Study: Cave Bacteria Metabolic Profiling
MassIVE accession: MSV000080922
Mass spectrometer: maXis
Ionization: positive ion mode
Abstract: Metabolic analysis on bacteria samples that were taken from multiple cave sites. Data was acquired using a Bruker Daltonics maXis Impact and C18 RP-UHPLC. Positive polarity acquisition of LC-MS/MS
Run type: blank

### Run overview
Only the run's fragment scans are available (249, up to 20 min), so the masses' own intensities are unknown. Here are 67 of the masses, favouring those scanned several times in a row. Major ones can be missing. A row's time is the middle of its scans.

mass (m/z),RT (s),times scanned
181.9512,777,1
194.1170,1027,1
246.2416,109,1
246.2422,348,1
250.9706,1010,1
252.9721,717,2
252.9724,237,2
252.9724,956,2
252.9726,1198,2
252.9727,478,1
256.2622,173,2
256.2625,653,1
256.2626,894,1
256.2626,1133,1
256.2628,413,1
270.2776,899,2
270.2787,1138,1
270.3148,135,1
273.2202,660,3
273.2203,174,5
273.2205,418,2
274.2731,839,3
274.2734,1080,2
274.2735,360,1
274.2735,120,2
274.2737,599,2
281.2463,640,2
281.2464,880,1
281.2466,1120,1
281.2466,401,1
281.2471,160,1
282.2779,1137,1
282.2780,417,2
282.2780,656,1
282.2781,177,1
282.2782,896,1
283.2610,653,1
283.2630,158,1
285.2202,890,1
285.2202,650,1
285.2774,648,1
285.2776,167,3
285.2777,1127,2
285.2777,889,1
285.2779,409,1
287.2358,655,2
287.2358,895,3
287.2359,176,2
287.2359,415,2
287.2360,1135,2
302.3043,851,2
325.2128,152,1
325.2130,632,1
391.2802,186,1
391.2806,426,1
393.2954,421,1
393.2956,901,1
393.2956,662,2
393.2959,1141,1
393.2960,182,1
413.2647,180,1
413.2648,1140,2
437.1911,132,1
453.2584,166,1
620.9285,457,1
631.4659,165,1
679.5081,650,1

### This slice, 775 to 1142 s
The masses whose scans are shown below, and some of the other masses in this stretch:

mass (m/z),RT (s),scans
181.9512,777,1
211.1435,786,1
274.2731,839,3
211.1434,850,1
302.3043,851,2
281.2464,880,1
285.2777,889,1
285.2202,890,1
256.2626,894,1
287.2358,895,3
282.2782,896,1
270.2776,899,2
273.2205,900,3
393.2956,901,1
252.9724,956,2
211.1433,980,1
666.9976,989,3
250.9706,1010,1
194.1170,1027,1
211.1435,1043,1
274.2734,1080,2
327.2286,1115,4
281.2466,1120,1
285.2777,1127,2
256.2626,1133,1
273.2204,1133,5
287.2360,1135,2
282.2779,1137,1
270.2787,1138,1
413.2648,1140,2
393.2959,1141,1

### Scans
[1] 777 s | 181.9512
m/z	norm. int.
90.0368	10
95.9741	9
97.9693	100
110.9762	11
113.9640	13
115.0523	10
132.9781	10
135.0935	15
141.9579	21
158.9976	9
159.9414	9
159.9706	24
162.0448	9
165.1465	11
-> Likely inorganic or metal-containing ion. This scan alone may not settle the call. Estimated probability 0.76.

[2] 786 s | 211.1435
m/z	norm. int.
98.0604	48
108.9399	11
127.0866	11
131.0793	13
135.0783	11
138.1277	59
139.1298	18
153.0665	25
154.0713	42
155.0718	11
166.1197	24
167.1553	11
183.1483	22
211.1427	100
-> Assigned product ions: 183.1483 C10H19N2O+, 167.1553 C10H19N2+, 153.0665 C7H9N2O2+, 138.1277 C9H16N+, 127.0866 C6H11N2O+, 98.0604 C5H8NO+. Tentatively Cyclo(proline-leucine), CC(C)CC1NC(=O)C2CCCN2C1=O or a related isomer (C11H18N2O2, [M+H]+).

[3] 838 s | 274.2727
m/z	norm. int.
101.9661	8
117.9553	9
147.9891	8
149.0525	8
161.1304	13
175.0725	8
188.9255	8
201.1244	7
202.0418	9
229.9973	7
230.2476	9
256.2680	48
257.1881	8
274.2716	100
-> Tentative composition C16H36NO2+. This scan alone may not settle the call.

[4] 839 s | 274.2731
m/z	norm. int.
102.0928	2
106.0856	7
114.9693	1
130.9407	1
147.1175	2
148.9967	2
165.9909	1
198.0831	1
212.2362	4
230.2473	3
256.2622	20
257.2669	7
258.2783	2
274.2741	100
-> Fragments: 256.2622 C16H34NO+, 212.2362 C14H30N+, 106.0856 C4H12NO2+. Tentative composition C16H36NO2+. Estimated probability 0.66.
Candidates for C16H32O2 [M+NH4]+, with the chance of each:
Palmitic acid, CCCCCCCCCCCCCCCC(=O)O 0.18
not listed 0.82

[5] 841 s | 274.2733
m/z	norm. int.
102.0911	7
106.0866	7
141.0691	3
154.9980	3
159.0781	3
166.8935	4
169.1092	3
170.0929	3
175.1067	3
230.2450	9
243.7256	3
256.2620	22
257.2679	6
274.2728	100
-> Assigned product ions: 256.2620 C16H34NO+, 106.0866 C4H12NO2+, 102.0911 C5H12NO+. The ion is C16H36NO2+.

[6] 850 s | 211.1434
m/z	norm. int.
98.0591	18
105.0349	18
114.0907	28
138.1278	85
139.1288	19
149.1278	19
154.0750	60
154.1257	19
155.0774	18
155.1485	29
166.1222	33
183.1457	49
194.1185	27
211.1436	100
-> Tentatively Cyclo(proline-leucine), CC(C)CC1NC(=O)C2CCCN2C1=O or a related isomer (C11H18N2O2, [M+H]+).

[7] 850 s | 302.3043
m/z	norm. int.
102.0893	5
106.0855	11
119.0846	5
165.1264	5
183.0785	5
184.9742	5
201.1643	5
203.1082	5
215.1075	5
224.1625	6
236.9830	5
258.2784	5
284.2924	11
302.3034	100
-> Tentative composition C18H40NO2+.

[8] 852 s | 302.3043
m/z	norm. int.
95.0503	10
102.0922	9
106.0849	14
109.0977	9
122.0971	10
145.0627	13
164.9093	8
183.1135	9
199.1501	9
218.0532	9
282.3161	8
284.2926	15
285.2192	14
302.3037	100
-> Assigned product ions: 284.2926 C18H38NO+, 106.0849 C4H12NO2+, 102.0922 C5H12NO+. Tentative composition C18H40NO2+.

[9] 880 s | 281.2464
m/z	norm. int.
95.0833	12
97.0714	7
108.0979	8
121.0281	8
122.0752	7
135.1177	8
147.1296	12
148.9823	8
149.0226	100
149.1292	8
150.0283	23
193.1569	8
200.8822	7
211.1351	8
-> Low-mass fragments fit 135.1177 C10H15+.

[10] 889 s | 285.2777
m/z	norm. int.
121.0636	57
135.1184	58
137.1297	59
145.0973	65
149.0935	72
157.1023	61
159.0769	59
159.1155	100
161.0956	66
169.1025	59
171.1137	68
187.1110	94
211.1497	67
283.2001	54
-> Tentative composition C18H37O2+. This scan alone may not settle the call. Some main peaks are unassigned, so the spectrum may be mixed.

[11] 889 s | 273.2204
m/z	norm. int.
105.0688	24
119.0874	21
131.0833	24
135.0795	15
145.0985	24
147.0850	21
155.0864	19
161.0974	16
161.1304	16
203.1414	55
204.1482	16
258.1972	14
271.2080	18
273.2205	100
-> Fragment formulas: 203.1414 C14H19O+, 119.0874 C9H11+, 105.0688 C8H9+. Tentative composition C19H29O+.

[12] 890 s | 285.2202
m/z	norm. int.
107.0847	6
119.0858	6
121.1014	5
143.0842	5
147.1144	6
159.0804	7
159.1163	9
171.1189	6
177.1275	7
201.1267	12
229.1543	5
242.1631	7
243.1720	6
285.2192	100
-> Peaks explained: 201.1267 C14H17O+, 159.1163 C12H15+. Tentative composition C20H29O+. Estimated probability 0.85.

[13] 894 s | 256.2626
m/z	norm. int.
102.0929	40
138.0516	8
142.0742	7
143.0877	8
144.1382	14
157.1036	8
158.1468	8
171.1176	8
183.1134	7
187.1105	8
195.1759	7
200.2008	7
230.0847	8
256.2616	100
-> Tentative composition C16H34NO+.

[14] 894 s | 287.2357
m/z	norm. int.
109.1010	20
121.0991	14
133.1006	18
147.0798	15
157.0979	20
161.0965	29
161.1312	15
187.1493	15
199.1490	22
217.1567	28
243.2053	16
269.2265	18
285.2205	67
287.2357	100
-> Assigned product ions: 217.1567 C15H21O+, 161.0965 C11H13O+. The ion is C20H31O+. Estimated probability 1.00.

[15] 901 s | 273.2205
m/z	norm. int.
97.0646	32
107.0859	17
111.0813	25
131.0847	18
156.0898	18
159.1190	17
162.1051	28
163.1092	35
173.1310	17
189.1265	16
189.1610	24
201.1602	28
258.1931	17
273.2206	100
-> Peaks explained: 173.1310 C13H17+, 131.0847 C10H11+, 111.0813 C7H11O+, 97.0646 C6H9O+. Tentative composition C19H29O+.

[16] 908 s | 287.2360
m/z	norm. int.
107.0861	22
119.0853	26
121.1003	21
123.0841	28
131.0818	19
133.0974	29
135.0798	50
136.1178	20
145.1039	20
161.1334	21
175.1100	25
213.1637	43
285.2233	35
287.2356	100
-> Fragment formulas: 213.1637 C16H21+, 135.0798 C9H11O+. The ion is C20H31O+.

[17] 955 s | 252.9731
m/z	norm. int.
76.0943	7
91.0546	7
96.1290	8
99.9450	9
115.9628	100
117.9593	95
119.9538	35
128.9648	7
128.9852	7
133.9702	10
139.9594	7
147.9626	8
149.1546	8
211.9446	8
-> Likely inorganic or metal-containing ion. This scan alone may not settle the call. Estimated probability 0.77.

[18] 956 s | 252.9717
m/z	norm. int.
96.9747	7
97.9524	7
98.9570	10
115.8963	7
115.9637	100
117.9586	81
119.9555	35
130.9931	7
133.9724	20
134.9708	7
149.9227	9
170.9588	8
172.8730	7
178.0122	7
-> Likely inorganic or metal-containing ion. This scan alone may not settle the call. Estimated probability 0.72.

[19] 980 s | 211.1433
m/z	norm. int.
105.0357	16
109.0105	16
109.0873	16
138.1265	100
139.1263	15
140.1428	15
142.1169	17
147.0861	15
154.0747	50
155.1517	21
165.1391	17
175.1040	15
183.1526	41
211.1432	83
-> Peaks explained: 165.1391 C10H17N2+, 138.1265 C9H16N+. Tentatively Cyclo(proline-leucine), CC(C)CC1NC(=O)C2CCCN2C1=O or a related isomer (C11H18N2O2, [M+H]+). Some main peaks are unassigned, so the spectrum may be mixed.

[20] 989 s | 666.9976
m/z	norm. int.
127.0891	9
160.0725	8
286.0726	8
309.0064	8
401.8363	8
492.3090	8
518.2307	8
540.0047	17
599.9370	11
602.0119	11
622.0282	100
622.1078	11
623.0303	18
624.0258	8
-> Unknown.

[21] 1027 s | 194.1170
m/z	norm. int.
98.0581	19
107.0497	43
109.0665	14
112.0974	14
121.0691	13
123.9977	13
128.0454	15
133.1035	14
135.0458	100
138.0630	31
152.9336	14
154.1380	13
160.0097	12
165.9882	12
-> Assigned product ions: 135.0458 C8H7O2+, 109.0665 C7H9O+, 107.0497 C7H7O+. Tentative composition C11H16NO2+. Some main peaks are unassigned, so the spectrum may be mixed.

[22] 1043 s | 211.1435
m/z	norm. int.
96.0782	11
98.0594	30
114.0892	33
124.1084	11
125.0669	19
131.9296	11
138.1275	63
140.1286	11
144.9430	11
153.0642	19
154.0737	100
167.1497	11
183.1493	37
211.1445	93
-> Assigned ions: 183.1493 C10H19N2O+, 138.1275 C9H16N+. Tentatively Cyclo(proline-leucine), CC(C)CC1NC(=O)C2CCCN2C1=O or a related isomer (C11H18N2O2, [M+H]+). Estimated probability 0.56.

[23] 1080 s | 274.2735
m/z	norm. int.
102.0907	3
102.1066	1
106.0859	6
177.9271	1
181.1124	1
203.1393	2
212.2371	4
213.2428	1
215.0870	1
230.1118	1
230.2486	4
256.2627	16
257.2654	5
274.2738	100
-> Fragments: 256.2627 C16H34NO+, 230.2486 C14H32NO+, 212.2371 C14H30N+, 106.0859 C4H12NO2+, 102.0907 C5H12NO+. C16H36NO2+; most likely C16H35NO2 as [M+H]+. No structure assigned. Estimated probability 0.74.
Candidates, with the chance of each:
Palmitic acid, CCCCCCCCCCCCCCCC(=O)O as [M+NH4]+ 0.11
Lauryldiethanolamine, CCCCCCCCCCCCN(CCO)CCO as [M+H]+ 0.05
not listed 0.84

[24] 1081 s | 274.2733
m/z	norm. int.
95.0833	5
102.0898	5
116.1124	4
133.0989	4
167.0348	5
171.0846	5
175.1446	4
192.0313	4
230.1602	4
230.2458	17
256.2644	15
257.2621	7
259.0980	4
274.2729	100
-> Fragments: 256.2644 C16H34NO+, 230.2458 C14H32NO+. Tentative composition C16H36NO2+.

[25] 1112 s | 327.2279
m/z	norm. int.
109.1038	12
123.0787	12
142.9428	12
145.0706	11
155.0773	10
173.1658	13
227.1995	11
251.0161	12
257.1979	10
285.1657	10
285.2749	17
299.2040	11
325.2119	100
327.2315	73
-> Tentative formulas, best first: C17H31N2O4+, score 0.14.

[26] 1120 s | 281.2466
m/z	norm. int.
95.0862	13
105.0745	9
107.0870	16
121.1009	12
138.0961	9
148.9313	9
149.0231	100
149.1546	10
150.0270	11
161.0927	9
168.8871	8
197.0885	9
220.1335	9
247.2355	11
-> Low-mass fragments fit 107.0870 C8H11+, 95.0862 C7H11+.

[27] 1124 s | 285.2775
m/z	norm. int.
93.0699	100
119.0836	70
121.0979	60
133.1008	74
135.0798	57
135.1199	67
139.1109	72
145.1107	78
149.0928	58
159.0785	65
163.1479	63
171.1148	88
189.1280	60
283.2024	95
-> Tentative composition C18H37O2+. This scan alone may not settle the call. Some main peaks are unassigned, so the spectrum may be mixed.

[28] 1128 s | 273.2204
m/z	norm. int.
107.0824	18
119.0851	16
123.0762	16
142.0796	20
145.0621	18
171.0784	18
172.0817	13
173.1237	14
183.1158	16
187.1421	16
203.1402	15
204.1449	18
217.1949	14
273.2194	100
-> Tentative composition C19H29O+. This scan alone may not settle the call. Some main peaks are unassigned, so the spectrum may be mixed.

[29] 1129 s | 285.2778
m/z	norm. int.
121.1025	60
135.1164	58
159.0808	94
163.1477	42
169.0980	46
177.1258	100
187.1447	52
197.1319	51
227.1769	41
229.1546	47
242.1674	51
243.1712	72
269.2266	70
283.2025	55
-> Tentative composition C18H37O2+. This scan alone may not settle the call.

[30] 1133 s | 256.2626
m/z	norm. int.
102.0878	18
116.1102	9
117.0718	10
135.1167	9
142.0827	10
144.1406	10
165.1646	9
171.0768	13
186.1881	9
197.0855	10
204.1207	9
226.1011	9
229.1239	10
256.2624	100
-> Tentative composition C16H34NO+. This scan alone may not settle the call.

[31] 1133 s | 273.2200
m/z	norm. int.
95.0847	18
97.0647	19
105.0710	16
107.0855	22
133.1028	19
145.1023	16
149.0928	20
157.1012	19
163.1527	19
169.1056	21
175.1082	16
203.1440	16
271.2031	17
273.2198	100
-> Tentative composition C19H29O+. This scan alone may not settle the call.

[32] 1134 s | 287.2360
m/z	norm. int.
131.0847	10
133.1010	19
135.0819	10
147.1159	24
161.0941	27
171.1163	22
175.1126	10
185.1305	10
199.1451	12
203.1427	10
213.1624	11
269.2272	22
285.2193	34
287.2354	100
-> Assigned ions: 269.2272 C20H29+, 213.1624 C16H21+, 185.1305 C14H17+, 171.1163 C13H15+, 147.1159 C11H15+, 133.1010 C10H13+. The ion is C20H31O+. Estimated probability 1.00.

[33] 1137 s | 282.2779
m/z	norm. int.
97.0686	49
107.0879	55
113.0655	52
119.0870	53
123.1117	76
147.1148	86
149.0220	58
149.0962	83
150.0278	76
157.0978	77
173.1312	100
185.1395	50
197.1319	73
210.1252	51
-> Tentative composition C18H36NO+. This scan alone may not settle the call. Some main peaks are unassigned, so the spectrum may be mixed.

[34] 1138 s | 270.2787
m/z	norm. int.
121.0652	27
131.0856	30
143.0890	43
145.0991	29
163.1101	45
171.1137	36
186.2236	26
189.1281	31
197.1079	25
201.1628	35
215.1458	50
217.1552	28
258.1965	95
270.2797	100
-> No annotation.

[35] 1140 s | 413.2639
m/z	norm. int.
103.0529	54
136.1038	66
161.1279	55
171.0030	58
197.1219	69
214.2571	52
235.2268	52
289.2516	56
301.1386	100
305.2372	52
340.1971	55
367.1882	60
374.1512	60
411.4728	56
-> Tentative composition C24H38NaO4+. This scan alone may not settle the call.

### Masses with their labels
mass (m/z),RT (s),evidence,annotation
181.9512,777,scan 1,probably an inorganic or metal-containing ion
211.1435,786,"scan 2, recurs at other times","tentatively Cyclo(proline-leucine) or an isomer, C11H18N2O2 [M+H]+ (perhaps background, or a peak's tail)"
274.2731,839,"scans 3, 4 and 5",tentatively C16H36NO2+
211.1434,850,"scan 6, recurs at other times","tentatively Cyclo(proline-leucine) or an isomer, C11H18N2O2 [M+H]+ (perhaps background, or a peak's tail)"
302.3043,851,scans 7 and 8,tentatively C18H40NO2+
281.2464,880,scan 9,unassigned
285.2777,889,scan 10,tentatively C18H37O2+ (the spectrum may be mixed)
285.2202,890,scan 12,tentatively C20H29O+
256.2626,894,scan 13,tentatively C16H34NO+
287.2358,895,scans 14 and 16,C20H31O+
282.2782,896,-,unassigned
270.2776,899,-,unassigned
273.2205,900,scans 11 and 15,tentatively C19H29O+
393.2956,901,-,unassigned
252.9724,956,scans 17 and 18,probably an inorganic or metal-containing ion
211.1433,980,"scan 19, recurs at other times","tentatively Cyclo(proline-leucine) or an isomer, C11H18N2O2 [M+H]+ (the spectrum may be mixed) (perhaps background, or a peak's tail)"
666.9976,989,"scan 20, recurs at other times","unassigned (perhaps background, or a peak's tail)"
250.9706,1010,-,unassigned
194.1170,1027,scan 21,tentatively C11H16NO2+ (the spectrum may be mixed)
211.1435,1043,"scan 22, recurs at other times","tentatively Cyclo(proline-leucine) or an isomer, C11H18N2O2 [M+H]+ (perhaps background, or a peak's tail)"
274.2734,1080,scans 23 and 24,probably C16H35NO2 [M+H]+
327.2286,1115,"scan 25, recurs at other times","unassigned (perhaps background, or a peak's tail)"
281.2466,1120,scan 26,unassigned
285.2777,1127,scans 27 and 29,tentatively C18H37O2+ (the spectrum may be mixed)
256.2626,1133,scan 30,tentatively C16H34NO+
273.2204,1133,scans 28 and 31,tentatively C19H29O+ (the spectrum may be mixed)
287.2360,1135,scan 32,C20H31O+
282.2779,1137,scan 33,tentatively C18H36NO+ (the spectrum may be mixed)
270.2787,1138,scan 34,unassigned
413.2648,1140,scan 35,tentatively C24H38NaO4+
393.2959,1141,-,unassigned